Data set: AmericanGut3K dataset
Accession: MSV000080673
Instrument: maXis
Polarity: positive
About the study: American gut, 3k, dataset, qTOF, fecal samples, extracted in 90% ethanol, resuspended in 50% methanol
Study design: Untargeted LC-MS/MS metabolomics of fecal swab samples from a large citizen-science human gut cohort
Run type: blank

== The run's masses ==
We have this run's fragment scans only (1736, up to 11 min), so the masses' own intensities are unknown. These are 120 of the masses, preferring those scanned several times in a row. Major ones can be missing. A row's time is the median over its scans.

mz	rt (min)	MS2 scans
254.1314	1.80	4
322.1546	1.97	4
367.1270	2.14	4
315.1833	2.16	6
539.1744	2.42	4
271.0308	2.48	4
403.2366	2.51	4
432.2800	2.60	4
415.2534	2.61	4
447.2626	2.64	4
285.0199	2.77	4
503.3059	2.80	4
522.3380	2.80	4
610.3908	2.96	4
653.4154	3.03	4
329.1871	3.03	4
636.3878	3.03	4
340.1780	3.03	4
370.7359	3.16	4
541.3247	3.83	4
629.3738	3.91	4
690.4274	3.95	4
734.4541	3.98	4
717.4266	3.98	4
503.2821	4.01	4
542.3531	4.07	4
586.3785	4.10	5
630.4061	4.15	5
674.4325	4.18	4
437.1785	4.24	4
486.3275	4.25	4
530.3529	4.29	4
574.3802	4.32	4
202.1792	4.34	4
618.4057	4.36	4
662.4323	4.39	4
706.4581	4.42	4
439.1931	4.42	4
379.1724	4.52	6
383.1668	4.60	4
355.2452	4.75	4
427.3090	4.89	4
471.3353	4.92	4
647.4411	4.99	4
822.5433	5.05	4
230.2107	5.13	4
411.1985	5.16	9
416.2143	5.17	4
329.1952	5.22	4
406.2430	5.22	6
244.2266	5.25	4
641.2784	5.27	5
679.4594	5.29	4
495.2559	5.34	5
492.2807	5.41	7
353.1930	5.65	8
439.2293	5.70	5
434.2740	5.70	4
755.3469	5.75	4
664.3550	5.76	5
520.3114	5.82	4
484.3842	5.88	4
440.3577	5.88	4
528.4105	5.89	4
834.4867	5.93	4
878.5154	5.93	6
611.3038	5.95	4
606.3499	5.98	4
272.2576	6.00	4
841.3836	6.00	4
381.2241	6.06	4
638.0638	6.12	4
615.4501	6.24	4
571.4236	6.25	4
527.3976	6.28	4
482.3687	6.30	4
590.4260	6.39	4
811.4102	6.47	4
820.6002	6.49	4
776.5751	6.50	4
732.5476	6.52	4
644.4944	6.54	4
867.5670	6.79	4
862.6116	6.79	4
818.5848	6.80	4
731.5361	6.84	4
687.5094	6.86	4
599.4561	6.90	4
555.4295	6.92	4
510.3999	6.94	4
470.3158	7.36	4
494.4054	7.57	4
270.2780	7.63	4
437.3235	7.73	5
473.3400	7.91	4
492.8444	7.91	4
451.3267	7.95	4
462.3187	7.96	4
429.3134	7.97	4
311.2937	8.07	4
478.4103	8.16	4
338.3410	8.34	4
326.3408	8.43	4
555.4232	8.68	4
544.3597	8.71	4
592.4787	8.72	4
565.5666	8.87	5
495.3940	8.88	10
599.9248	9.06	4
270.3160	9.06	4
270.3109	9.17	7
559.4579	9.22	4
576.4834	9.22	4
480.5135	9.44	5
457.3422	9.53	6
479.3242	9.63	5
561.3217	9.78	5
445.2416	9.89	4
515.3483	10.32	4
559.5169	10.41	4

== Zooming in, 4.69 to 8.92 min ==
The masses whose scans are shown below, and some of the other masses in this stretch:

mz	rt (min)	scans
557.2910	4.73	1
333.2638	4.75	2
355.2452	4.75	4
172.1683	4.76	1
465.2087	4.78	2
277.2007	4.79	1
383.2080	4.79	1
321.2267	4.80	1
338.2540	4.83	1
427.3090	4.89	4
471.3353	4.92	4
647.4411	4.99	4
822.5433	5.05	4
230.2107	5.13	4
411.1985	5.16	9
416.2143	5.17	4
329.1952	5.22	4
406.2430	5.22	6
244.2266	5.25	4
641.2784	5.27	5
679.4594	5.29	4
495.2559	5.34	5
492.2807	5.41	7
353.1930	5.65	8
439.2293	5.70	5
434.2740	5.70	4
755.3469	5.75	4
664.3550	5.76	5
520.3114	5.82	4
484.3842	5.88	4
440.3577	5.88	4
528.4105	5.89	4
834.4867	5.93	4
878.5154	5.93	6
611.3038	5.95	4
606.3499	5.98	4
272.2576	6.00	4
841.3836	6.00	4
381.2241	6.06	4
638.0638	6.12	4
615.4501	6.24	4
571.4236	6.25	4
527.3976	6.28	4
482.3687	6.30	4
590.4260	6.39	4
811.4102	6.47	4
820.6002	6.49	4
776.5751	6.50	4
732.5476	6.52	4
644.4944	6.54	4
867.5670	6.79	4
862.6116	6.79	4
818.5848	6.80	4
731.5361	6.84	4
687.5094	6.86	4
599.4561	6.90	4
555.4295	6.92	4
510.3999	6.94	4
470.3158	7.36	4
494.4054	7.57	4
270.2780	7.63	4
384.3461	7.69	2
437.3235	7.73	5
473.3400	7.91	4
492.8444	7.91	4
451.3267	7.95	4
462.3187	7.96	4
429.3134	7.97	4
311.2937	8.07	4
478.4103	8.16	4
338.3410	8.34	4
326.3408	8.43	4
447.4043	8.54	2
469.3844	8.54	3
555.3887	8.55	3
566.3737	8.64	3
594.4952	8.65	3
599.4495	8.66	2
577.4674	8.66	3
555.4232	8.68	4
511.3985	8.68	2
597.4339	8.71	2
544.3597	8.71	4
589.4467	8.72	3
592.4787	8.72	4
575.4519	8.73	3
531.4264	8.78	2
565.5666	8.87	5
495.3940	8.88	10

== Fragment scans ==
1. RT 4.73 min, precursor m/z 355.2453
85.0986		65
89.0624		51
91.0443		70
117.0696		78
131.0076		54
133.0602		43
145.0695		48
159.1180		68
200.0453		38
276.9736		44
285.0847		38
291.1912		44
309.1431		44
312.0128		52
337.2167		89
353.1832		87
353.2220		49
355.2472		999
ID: Composition C18H36NaO5+; not identified further. This ion alone may not settle the call.

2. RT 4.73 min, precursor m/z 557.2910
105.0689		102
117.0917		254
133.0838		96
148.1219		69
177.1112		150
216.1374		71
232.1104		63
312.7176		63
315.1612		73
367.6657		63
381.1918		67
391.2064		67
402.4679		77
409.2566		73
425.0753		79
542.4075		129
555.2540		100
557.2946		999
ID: By mass alone: 117.0917 C6H13O2+, 105.0689 C8H9+.

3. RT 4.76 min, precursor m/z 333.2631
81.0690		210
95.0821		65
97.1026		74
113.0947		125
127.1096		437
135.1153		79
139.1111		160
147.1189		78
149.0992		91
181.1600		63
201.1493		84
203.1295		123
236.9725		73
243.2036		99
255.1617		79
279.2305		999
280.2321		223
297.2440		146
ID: Best ion formula, uncertain: C18H37O5+. This scan alone may not settle the call. Confidence 0.79.
Peak formulas, by exact mass: 81.0690 C6H9+; 139.1111 C9H15O+; 201.1493 C11H21O3+; 279.2305 C18H31O2+ loss of 3 H2O
Candidates for C18H36O5 [M+H]+, with the chance of each: Isophloionolic acid, O=C(O)CCCCCCCC(O)C(O)CCCCCCCCO, p=0.28; 9,10,13-trihydroxystearic acid, CCCCCC(O)CCC(O)C(O)CCCCCCCC(=O)O, p=0.04; 9,10,12-trihydroxyoctadecanoic acid, CCCCCCC(O)CC(O)C(O)CCCCCCCC(=O)O, p=0.03; other, p=0.65

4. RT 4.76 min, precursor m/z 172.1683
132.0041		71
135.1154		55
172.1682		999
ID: Composition C10H22NO+; not identified further. This scan alone may not settle the call.

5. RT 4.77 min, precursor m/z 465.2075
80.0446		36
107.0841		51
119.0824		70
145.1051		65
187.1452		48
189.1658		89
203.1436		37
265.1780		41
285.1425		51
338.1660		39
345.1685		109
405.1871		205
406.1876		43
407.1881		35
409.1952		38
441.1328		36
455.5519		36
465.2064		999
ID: Best ion formula, uncertain: C22H34NaO9+. This scan alone may not settle the call.

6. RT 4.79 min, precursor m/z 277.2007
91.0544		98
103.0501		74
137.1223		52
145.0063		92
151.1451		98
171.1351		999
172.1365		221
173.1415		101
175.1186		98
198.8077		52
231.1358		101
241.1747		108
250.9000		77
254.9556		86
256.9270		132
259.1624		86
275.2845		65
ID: Best ion formula, uncertain: C14H29O5+. This scan alone may not settle the call. Some main peaks are unassigned, so the spectrum may be mixed.

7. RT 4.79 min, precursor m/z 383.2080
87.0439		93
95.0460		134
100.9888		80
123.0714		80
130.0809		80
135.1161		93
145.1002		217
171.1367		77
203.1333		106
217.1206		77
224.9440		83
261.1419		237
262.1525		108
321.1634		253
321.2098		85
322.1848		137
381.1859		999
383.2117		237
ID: By mass alone: 145.1002 C11H13+, 135.1161 C10H15+, 87.0439 C4H7O2+.

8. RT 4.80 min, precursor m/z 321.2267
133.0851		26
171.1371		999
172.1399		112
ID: [M+H]+ of C16H32O6, probably 2-[2-[2-(2-hydroxyethoxy)ethoxy]ethoxy]ethyl octanoate, CCCCCCCC(=O)OCCOCCOCCOCCO. Confidence 0.74. Likely class: Fatty Acyls. This scan alone may not settle the call.
Peak formulas, by exact mass: 171.1371 C10H19O2+
Candidates for C16H32O6 [M+H]+, with the chance of each: 2-[2-[2-(2-hydroxyethoxy)ethoxy]ethoxy]ethyl octanoate, CCCCCCCC(=O)OCCOCCOCCOCCO, p=0.74; other, p=0.26

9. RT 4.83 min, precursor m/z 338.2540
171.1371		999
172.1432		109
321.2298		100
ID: Appears at about the same time as scan 8, and the two masses fit one molecule, C16H32O6, as [M+H]+ there and [M+NH4]+ here. The ion is then C16H36NO6+.
Peak formulas, by exact mass: 171.1371 C10H19O2+

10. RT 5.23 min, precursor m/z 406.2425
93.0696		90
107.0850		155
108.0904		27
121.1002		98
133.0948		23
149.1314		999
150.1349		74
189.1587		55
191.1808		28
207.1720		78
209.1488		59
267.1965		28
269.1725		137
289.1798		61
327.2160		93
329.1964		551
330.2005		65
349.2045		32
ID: Likely formula C19H32O8 ([M+NH4]+, ion C19H36NO8+). Confidence 0.96. Likely class: Carboxylic acids and derivatives.
Peak formulas, by exact mass: 93.0696 C7H9+; 107.0850 C8H11+; 121.1002 C9H13+; 149.1314 C11H17+; 269.1725 C15H25O4+; 289.1798 C18H25O3+; 327.2160 C18H31O5+ loss of CH5NO3; 329.1964 C17H29O6+ loss of C2H7NO2

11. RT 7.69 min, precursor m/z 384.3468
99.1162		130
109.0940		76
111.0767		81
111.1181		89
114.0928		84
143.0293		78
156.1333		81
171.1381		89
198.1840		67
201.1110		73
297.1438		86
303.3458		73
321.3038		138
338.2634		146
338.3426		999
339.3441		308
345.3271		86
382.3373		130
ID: Composition C23H46NO3+; not identified further. Confidence 0.99.
Peak formulas, by exact mass: 99.1162 C7H15+; 171.1381 C10H19O2+; 198.1840 C12H24NO+; 338.3426 C22H44NO+ loss of CH2O2

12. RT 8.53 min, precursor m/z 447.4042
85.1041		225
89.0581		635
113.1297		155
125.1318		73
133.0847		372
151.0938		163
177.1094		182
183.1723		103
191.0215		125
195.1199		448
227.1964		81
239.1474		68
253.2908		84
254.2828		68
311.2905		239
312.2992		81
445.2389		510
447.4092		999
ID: By mass alone: 125.1318 C9H17+.

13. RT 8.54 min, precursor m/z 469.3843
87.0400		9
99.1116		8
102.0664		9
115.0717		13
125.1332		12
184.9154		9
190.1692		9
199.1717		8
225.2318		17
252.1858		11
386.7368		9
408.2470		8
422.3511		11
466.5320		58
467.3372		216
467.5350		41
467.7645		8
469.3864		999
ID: Best ion formula, uncertain: C26H54NaO5+. This ion alone may not settle the call.

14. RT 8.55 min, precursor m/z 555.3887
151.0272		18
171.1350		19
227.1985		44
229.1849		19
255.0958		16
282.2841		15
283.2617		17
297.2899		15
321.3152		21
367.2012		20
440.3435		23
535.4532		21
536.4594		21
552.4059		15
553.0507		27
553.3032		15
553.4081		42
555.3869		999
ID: Best ion formula, uncertain: C29H56NaO8+. This ion alone may not settle the call.

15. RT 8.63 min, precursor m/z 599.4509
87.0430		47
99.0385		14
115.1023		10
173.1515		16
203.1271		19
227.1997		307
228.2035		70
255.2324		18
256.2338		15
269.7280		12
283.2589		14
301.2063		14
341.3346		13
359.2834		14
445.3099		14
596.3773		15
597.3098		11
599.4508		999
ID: Best ion formula, uncertain: C32H64NaO8+. This ion alone may not settle the call. Confidence 0.78.
Peak formulas, by exact mass: 87.0430 C4H7O2+; 203.1271 C10H19O4+; 227.1997 C14H27O2+; 255.2324 C16H31O2+; 445.3099 C22H46NaO7+; 599.4508 C32H64NaO8+ (precursor)

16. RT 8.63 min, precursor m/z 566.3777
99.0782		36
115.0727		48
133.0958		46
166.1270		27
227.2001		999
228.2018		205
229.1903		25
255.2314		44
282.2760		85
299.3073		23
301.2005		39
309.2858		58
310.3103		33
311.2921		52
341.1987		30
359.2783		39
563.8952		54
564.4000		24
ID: Best ion formula, uncertain: C28H57NO8P+. This scan alone may not settle the call. Confidence 0.79.
Peak formulas, by exact mass: 227.2001 C14H27O2+; 255.2314 C16H31O2+; 311.2921 C20H39O2+

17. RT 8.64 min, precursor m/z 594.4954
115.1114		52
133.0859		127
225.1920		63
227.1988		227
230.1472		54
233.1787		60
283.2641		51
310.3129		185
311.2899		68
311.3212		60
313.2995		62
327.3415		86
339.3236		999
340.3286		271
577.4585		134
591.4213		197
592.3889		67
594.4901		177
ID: Best ion formula, uncertain: C32H68NO8+. This ion alone may not settle the call. Some main peaks are unassigned, so the spectrum may be mixed.

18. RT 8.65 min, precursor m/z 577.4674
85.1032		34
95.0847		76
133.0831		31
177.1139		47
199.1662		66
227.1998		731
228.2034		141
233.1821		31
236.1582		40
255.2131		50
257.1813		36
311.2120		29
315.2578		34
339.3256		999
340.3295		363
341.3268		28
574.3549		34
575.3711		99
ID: Best ion formula, uncertain: C32H65O8+. This scan alone may not settle the call. Confidence 0.81.
Peak formulas, by exact mass: 95.0847 C7H11+; 227.1998 C14H27O2+; 339.3256 C22H43O2+
Candidates for C32H64O8 [M+H]+, with the chance of each: CCCCCCCCCCCCCCCCCC(=O)OCCCCOCCOCCOCCOCCOCCO, p=0.10; CCCCCCCCC=CCCCCCCCCOCCOCCOCCOCCOCCOCCOCCO, p=0.03; other, p=0.87

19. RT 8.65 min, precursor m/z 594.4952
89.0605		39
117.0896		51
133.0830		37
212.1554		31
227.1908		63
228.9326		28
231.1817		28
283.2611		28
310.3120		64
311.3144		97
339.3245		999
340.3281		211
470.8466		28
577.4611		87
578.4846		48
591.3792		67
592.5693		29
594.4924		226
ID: Best ion formula, uncertain: C32H68NO8+. This ion alone may not settle the call. Some main peaks are unassigned, so the spectrum may be mixed.

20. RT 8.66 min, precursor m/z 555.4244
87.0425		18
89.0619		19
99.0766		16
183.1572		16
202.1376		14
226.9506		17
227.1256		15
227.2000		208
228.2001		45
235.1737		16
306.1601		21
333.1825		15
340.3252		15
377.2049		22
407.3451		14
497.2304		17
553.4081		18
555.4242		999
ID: Best ion formula, uncertain: C30H60NaO7+. Confidence 0.55.
Peak formulas, by exact mass: 227.1256 C10H20NaO4+; 227.2000 C14H27O2+; 555.4242 C30H60NaO7+ (precursor)

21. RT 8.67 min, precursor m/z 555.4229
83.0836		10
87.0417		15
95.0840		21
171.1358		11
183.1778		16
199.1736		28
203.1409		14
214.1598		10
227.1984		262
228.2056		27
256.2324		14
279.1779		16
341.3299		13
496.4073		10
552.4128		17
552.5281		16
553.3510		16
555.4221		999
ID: Composition C30H60NaO7+; not identified further. This scan alone may not settle the call.

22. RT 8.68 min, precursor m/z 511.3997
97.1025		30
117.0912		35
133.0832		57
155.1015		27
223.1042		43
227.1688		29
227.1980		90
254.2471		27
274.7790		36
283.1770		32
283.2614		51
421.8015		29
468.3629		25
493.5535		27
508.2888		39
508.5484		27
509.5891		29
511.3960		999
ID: Best ion formula, uncertain: C28H56NaO6+. This scan alone may not settle the call.

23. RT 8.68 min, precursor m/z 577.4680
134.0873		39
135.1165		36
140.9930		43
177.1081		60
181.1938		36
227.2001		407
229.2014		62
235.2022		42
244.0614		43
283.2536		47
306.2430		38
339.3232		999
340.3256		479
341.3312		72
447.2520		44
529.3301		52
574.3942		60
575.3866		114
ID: Best ion formula, uncertain: C32H65O8+. This scan alone may not settle the call. Confidence 0.78.
Peak formulas, by exact mass: 227.2001 C14H27O2+; 339.3232 C22H43O2+
Candidates for C32H64O8 [M+H]+, with the chance of each: CCCCCCCCCCCCCCCCCC(=O)OCCCCOCCOCCOCCOCCOCCO, p=0.14; CCCCCCCCC=CCCCCCCCCOCCOCCOCCOCCOCCOCCOCCO, p=0.04; other, p=0.82

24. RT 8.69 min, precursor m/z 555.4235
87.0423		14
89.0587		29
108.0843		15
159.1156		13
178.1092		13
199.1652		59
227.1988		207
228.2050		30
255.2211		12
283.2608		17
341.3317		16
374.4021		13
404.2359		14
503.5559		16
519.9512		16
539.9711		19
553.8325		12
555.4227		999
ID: [M+Na]+ of C30H60O7; a weak lead is CCCCCCCCCCCC(=O)OCCOCCOCCOCCOCCOCCCCCCCC or something close to it. This scan alone may not settle the call. Confidence 0.63.
Peak formulas, by exact mass: 159.1156 C12H15+; 227.1988 C14H27O2+; 283.2608 C18H35O2+; 555.4227 C30H60NaO7+ (precursor)

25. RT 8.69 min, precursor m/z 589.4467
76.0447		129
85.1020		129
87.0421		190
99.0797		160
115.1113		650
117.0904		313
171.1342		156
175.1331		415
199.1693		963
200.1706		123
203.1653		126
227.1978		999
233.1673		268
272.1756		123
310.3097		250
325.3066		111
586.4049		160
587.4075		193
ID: Best ion formula, uncertain: C36H61O6+.

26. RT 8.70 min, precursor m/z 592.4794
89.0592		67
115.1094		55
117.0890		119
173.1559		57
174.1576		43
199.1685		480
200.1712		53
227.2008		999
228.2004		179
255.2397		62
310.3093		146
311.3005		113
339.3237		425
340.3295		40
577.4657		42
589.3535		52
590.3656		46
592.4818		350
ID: Best ion formula, uncertain: C32H66NO8+. This scan alone may not settle the call. Confidence 0.81.
Peak formulas, by exact mass: 199.1685 C12H23O2+; 227.2008 C14H27O2+; 310.3093 C20H40NO+; 339.3237 C22H43O2+; 592.4818 C32H66NO8+ (precursor)

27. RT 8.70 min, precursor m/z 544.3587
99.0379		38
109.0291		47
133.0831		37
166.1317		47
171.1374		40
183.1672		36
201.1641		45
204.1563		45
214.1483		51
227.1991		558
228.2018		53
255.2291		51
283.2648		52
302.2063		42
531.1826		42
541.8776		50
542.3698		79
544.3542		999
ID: By mass alone: 109.0291 C6H5O2+.

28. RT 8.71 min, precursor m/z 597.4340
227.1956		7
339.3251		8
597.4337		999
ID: Composition C32H62NaO8+; not identified further. This ion alone may not settle the call. Confidence 0.92.
Peak formulas, by exact mass: 339.3251 C22H43O2+; 597.4337 C32H62NaO8+ (precursor)

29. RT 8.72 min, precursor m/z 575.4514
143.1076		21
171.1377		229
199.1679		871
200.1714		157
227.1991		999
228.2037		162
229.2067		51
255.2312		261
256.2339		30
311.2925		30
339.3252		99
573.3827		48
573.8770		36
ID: [M+H]+ of C32H62O8; probably CCCCCCCCCCCC(=O)OCCOCCOCCOCCOCCOC(=O)CCCCCCCCC or a near isomer. Confidence 0.70. Likely class: Glycerolipids.
Peak formulas, by exact mass: 171.1377 C10H19O2+; 199.1679 C12H23O2+; 227.1991 C14H27O2+; 255.2312 C16H31O2+; 339.3252 C22H43O2+

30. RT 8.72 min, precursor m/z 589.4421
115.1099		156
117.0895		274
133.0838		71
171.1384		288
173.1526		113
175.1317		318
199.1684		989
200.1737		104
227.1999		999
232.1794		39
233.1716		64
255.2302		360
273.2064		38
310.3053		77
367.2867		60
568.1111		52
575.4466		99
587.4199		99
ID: Best ion formula, uncertain: C36H61O6+. This scan alone may not settle the call. Confidence 0.74.
Peak formulas, by exact mass: 171.1384 C10H19O2+; 173.1526 C10H21O2+; 175.1317 C9H19O3+; 199.1684 C12H23O2+; 227.1999 C14H27O2+; 255.2302 C16H31O2+

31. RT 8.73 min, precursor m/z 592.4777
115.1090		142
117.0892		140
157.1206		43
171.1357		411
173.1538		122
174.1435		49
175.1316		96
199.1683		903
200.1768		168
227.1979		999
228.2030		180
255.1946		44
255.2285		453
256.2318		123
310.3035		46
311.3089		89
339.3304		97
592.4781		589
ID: Appears at about the same time as scan 29, and together they fit one molecule, C32H62O8, as [M+H]+ there and [M+NH4]+ here. So this ion is probably C32H66NO8+.

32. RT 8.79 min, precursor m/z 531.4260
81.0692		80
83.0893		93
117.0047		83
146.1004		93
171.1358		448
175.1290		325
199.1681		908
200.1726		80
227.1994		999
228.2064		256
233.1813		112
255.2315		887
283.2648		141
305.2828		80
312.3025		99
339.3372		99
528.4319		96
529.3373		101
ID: Composition C30H59O7+; not identified further. This scan alone may not settle the call. Confidence 0.93.
Peak formulas, by exact mass: 81.0692 C6H9+; 199.1681 C12H23O2+; 227.1994 C14H27O2+; 255.2315 C16H31O2+

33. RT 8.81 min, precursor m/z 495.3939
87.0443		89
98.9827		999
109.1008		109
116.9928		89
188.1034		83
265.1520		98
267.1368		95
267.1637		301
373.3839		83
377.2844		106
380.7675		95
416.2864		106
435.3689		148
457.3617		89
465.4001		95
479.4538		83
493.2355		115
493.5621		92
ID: By mass alone: 109.1008 C8H13+, 87.0443 C4H7O2+.

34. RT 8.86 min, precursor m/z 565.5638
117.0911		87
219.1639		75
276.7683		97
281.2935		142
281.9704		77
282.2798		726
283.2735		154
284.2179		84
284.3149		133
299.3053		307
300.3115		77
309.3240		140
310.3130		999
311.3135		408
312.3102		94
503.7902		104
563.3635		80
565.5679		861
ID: Composition C36H73N2O2+; not identified further. This scan alone may not settle the call.

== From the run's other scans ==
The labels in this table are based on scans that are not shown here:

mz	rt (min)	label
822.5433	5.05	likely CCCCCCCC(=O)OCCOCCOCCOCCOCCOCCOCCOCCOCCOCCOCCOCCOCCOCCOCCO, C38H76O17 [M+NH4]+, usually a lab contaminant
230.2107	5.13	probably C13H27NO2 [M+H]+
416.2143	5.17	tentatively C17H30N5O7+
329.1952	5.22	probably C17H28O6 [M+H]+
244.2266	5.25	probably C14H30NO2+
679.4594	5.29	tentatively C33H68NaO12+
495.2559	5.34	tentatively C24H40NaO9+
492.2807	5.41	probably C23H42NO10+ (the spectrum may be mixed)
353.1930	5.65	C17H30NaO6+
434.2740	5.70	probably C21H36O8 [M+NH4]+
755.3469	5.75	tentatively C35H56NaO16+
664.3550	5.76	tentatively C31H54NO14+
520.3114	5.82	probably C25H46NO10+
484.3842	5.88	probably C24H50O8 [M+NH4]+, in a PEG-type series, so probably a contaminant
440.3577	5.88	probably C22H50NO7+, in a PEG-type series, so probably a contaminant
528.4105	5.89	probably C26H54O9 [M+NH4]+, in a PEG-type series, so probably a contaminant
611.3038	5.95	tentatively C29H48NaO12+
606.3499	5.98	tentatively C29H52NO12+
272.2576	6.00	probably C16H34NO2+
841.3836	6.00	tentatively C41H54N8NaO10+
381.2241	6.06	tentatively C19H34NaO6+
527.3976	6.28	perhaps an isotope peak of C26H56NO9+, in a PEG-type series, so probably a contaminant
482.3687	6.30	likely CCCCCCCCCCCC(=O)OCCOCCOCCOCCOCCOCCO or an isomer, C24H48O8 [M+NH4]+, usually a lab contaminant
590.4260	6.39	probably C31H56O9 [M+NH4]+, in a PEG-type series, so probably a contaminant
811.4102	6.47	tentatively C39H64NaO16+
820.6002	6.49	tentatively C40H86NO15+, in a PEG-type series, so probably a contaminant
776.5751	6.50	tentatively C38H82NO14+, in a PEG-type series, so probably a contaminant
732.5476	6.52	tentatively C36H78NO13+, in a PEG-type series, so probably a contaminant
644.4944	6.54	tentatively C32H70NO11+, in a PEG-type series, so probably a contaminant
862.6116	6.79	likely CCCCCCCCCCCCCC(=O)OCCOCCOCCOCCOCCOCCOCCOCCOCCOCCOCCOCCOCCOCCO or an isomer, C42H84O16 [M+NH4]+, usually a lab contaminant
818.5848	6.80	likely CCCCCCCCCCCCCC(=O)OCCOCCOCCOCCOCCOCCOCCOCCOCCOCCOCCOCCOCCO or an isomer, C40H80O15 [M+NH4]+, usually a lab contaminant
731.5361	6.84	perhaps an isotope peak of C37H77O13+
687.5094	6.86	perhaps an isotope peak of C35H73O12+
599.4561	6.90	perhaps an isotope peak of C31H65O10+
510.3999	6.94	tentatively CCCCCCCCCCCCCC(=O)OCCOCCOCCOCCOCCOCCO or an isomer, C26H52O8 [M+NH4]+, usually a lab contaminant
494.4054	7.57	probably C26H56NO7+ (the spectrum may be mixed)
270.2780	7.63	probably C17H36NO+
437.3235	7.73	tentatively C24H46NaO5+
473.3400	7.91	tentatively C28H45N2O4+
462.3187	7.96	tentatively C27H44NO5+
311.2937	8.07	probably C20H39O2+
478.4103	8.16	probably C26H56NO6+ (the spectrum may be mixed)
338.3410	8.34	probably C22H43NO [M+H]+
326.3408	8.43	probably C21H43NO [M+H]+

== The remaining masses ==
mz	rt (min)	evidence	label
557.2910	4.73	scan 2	unassigned
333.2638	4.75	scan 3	tentatively C18H37O5+
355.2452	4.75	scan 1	probably C18H36NaO5+
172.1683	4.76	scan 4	probably C10H22NO+
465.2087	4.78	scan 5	tentatively C22H34NaO9+
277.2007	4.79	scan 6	tentatively C14H29O5+ (the spectrum may be mixed)
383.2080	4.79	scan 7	unassigned
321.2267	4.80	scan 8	likely 2-[2-[2-(2-hydroxyethoxy)ethoxy]ethoxy]ethyl octanoate, C16H32O6 [M+H]+, usually a lab contaminant
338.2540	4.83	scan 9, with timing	probably [M+NH4]+ of the molecule that gives 321.2267 (C16H32O6), usually a lab contaminant
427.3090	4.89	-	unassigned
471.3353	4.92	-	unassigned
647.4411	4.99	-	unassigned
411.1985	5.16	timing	probably [M+Na]+ of the molecule that gives 406.2430 (C19H32O8)
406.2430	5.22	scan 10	probably C19H32O8 [M+NH4]+
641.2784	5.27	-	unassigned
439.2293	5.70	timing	probably [M+Na]+ of the molecule that gives 434.2740 (C21H36O8)
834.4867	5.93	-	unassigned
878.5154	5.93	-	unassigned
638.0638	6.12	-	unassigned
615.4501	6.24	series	probably an ethoxylated polymer, one of a series 44.026 Da apart in neutral mass
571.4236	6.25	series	probably an ethoxylated polymer, one of a series 44.026 Da apart in neutral mass
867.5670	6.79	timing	probably [M+Na]+ of the molecule that gives 862.6116 (C42H84O16), usually a lab contaminant
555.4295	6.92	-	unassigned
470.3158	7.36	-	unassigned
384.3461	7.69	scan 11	C23H46NO3+
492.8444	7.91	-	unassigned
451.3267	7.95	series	probably an ethoxylated polymer, one of a series 44.026 Da apart in neutral mass
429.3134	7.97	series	probably an ethoxylated polymer, one of a series 44.026 Da apart in neutral mass
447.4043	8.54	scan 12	unassigned
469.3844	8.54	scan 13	tentatively C26H54NaO5+
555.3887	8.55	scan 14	tentatively C29H56NaO8+
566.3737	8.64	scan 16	tentatively C28H57NO8P+
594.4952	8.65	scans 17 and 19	tentatively C32H68NO8+ (the spectrum may be mixed)
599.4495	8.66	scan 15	tentatively C32H64NaO8+
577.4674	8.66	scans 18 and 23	tentatively C32H65O8+
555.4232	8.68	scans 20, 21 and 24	tentatively CCCCCCCCCCCC(=O)OCCOCCOCCOCCOCCOCCCCCCCC or an isomer, C30H60O7 [M+Na]+, usually a lab contaminant
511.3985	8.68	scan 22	tentatively C28H56NaO6+
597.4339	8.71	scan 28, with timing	probably [M+Na]+ of the molecule that gives 575.4519 (C32H62O8), usually a lab contaminant
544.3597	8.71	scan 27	unassigned
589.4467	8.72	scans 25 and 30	tentatively C36H61O6+
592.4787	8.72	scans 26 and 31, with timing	probably [M+NH4]+ of the molecule that gives 575.4519 (C32H62O8), usually a lab contaminant
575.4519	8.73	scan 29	likely CCCCCCCCCCCC(=O)OCCOCCOCCOCCOCCOC(=O)CCCCCCCCC or an isomer, C32H62O8 [M+H]+, usually a lab contaminant
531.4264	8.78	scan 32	probably C30H59O7+
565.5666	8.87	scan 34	probably C36H73N2O2+
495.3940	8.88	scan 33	unassigned

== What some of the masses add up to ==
- At 4.80 min, 2 masses probably come from one molecule, likely 2-[2-[2-(2-hydroxyethoxy)ethoxy]ethoxy]ethyl octanoate (C16H32O6), usually a lab contaminant: 321.2267 [M+H]+ and 338.2540 [M+NH4]+.
- At 5.22 min, 2 masses probably come from one molecule, C19H32O8: 406.2430 [M+NH4]+ and 411.1985 [M+Na]+.
- At 5.70 min, 2 masses probably come from one molecule, C21H36O8: 434.2740 [M+NH4]+ and 439.2293 [M+Na]+.
- At 6.79 min, 2 masses probably come from one molecule, likely CCCCCCCCCCCCCC(=O)OCCOCCOCCOCCOCCOCCOCCOCCOCCOCCOCCOCCOCCOCCO or an isomer (C42H84O16), usually a lab contaminant: 862.6116 [M+NH4]+ and 867.5670 [M+Na]+.
- At 8.73 min, 3 masses probably come from one molecule, likely CCCCCCCCCCCC(=O)OCCOCCOCCOCCOCCOC(=O)CCCCCCCCC or an isomer (C32H62O8), usually a lab contaminant: 575.4519 [M+H]+, 597.4339 [M+Na]+ and 592.4787 [M+NH4]+.